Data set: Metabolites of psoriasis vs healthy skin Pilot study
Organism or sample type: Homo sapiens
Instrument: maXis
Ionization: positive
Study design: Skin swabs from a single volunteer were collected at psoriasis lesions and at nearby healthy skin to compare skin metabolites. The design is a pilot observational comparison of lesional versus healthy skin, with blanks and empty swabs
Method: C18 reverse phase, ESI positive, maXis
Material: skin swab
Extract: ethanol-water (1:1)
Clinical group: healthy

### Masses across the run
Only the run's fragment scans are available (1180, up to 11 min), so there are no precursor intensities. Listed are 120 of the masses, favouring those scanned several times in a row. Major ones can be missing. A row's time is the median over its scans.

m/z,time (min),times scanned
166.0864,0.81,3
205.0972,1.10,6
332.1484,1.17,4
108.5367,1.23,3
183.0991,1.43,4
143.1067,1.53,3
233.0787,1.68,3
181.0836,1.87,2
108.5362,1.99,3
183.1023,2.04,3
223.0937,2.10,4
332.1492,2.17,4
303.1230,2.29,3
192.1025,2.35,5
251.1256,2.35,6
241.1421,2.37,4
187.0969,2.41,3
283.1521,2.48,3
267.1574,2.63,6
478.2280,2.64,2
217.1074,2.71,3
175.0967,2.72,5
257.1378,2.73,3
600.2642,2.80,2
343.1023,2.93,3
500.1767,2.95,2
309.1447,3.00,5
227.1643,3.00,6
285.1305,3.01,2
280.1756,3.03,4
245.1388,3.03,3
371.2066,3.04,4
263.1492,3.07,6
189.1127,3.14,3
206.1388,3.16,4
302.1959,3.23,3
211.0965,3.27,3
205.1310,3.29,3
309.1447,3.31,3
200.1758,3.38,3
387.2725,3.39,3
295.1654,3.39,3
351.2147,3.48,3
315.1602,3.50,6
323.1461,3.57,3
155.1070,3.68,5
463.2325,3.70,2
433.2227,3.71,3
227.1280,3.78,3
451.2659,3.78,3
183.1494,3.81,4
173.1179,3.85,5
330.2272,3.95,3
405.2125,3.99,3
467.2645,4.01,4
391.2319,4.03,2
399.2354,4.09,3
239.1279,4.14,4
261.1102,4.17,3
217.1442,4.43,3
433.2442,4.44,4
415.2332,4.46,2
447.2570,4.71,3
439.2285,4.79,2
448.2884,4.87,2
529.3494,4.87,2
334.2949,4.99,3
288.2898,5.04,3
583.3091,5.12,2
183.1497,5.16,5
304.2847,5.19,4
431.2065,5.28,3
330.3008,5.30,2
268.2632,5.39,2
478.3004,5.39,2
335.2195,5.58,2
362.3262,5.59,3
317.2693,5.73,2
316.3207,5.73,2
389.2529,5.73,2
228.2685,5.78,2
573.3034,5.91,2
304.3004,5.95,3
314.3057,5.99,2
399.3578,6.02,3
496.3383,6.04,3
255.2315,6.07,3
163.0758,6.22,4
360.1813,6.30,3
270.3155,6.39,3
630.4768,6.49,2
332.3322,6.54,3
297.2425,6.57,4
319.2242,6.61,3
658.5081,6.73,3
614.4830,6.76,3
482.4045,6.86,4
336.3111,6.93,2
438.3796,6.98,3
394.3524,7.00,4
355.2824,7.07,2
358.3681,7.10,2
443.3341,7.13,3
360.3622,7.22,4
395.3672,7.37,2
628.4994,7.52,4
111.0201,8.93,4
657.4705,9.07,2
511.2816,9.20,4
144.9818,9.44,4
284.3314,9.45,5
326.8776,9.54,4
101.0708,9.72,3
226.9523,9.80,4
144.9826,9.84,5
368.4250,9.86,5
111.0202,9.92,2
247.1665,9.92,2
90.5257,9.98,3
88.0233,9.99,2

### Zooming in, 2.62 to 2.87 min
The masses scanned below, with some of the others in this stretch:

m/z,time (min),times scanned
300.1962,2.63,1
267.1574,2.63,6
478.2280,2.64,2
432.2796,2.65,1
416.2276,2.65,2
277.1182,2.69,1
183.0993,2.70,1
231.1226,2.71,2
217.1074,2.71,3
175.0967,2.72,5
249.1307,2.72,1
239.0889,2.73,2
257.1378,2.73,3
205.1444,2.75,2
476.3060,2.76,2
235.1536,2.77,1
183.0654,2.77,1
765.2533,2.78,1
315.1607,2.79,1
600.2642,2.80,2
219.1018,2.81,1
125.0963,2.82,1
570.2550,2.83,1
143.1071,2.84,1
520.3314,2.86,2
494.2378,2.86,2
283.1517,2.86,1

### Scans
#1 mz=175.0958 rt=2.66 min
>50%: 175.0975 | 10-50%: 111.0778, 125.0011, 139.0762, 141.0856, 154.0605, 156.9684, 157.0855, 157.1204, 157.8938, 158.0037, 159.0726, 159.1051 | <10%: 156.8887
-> Composition C8H15O4+; not identified further. A better scan would help confirm this. Much of the strong signal is not assigned to this ion.

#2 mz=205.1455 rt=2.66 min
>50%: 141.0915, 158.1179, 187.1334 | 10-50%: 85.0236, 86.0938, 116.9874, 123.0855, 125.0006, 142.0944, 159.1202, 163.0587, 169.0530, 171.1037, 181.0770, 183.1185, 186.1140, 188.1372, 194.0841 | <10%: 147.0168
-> No confident formula. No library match.

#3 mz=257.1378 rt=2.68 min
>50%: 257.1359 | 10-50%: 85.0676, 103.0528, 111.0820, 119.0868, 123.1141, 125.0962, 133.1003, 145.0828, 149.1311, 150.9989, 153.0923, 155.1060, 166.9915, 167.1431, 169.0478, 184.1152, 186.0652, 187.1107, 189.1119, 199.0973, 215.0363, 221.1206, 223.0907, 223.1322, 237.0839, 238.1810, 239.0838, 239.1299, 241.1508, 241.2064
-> Neutral losses: C5H8O4 to 125.0962. Fragments with one fitting formula: 167.1431 C11H19O+, 125.0962 C8H13O+. No confident formula. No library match.

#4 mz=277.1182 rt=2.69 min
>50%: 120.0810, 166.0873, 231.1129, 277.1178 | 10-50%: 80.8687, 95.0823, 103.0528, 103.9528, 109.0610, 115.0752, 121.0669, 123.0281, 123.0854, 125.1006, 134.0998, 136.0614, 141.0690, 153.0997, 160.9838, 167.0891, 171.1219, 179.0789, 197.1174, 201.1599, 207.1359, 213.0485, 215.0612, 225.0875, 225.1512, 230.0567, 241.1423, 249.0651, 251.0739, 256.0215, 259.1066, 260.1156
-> Ion C14H17N2O4+, likely [M+H]+ of C14H16N2O4; structure open. Much of the strong signal is not assigned to this ion.

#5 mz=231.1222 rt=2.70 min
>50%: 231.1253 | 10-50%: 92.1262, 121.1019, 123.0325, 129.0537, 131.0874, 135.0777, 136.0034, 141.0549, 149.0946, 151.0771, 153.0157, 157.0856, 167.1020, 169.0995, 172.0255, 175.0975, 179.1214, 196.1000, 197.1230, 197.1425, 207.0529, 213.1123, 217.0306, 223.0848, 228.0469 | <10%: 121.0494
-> Neutral losses: H2O to 213.1123. Fragments with one fitting formula: 157.0856 C8H13O3+, 141.0549 C7H9O3+. No confident formula. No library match.

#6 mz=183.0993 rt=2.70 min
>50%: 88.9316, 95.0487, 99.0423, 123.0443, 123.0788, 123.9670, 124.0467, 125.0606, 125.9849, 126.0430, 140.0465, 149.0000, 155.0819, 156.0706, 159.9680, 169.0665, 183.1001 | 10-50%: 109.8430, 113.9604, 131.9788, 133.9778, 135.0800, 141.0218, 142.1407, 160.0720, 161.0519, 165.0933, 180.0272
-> Tentative composition C8H16NaO3+. Another ion of the same compound would help confirm this. Much of the strong signal is not assigned to this ion.

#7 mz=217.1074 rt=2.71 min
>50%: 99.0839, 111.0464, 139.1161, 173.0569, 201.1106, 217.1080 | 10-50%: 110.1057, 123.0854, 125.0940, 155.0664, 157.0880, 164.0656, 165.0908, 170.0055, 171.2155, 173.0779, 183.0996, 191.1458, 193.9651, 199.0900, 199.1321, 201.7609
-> Tentative composition C10H17O5+. A better scan would help confirm this. Much of the strong signal is not assigned to this ion.

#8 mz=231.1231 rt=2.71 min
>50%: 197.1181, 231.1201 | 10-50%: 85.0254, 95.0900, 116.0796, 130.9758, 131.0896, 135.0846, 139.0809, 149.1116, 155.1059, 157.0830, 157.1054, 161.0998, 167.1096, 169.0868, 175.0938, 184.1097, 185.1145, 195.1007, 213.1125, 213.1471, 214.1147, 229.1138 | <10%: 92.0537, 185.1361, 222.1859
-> Neutral losses: H2O to 213.1125, 2 H2O to 195.1007. No confident formula. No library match.

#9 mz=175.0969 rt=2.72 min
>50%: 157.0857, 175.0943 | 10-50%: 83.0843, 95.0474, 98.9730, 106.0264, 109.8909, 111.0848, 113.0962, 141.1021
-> Neutral losses: H2O to 157.0857. Fragments with one fitting formula: 157.0857 C8H13O3+, 113.0962 C7H13O+. No confident formula. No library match.

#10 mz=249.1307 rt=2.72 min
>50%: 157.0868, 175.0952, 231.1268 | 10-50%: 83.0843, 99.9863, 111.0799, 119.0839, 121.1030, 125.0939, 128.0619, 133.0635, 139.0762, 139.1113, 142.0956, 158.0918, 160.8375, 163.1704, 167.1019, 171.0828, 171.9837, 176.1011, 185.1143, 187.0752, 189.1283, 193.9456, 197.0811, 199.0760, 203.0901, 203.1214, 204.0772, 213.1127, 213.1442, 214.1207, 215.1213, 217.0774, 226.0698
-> Neutral losses: CH2O2 + H2O to 185.1143, C6H6 to 171.0828. No confident formula. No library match.

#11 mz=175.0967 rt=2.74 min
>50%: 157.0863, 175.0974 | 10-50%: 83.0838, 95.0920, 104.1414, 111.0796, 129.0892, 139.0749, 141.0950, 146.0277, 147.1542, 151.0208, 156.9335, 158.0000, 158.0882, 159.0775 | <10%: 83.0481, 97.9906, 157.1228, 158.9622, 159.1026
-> Ion C8H15O4+, likely [M+H]+ of C8H14O4; structure open.

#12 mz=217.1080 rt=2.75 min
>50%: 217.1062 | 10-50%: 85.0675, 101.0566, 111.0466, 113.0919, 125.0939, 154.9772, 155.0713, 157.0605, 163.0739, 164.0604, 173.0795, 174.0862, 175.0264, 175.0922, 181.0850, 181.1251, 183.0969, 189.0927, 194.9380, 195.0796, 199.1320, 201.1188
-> Tentative composition C10H17O5+. A better scan would help confirm this. Much of the strong signal is not assigned to this ion.

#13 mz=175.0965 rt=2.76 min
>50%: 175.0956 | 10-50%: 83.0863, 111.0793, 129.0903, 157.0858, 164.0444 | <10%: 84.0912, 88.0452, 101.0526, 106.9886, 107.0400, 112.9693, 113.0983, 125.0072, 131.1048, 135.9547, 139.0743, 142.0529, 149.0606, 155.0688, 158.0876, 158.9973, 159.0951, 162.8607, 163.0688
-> Ion C8H15O4+, likely [M+H]+ of C8H14O4; structure open.

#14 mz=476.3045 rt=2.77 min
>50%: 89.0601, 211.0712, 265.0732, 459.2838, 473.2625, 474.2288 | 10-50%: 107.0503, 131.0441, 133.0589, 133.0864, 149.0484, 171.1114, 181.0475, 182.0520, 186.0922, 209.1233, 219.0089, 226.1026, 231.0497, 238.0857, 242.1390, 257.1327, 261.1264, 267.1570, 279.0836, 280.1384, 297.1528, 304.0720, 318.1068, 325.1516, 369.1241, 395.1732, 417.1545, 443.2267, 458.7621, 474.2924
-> Fragments with one fitting formula: 133.0864 C6H13O3+, 89.0601 C4H9O2+. Possible markers: 133.0864 (polyethylene glycol unit), 89.0601 (polyethylene glycol unit). No confident formula. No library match.

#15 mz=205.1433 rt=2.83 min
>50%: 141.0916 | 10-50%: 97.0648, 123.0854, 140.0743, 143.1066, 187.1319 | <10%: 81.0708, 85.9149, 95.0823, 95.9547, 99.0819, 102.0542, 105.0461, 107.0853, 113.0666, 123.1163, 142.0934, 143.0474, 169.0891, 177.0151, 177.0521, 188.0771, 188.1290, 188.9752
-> Ion C10H21O4+, likely [M+H]+ of C10H20O4; structure open. A better scan would help confirm this. (p = 0.88).
Peak assignments:
  81.0708: C6H9+
  97.0648: C6H9O+
  107.0853: C8H11+
  123.1163: C9H15+
  141.0916: C8H13O2+
  143.1066: C8H15O2+ (C2H6O2 lost)
  187.1319: C10H19O3+ (H2O lost)

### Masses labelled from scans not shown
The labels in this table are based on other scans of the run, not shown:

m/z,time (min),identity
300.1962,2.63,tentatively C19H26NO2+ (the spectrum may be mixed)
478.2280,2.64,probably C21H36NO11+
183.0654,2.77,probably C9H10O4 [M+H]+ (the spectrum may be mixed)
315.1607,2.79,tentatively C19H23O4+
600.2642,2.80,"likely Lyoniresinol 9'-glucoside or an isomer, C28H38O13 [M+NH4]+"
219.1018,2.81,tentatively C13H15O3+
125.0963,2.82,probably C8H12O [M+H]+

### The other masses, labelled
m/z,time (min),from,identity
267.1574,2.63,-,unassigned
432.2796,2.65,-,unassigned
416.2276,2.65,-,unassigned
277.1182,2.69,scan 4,probably C14H16N2O4 [M+H]+ (the spectrum may be mixed)
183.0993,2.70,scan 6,tentatively C8H16NaO3+ (the spectrum may be mixed)
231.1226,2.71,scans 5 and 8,unassigned
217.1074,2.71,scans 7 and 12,tentatively C10H17O5+ (the spectrum may be mixed)
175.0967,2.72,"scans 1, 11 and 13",probably C8H14O4 [M+H]+
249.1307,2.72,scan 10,unassigned
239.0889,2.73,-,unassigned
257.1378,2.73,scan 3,unassigned
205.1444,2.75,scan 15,probably C10H20O4 [M+H]+
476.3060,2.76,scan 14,unassigned
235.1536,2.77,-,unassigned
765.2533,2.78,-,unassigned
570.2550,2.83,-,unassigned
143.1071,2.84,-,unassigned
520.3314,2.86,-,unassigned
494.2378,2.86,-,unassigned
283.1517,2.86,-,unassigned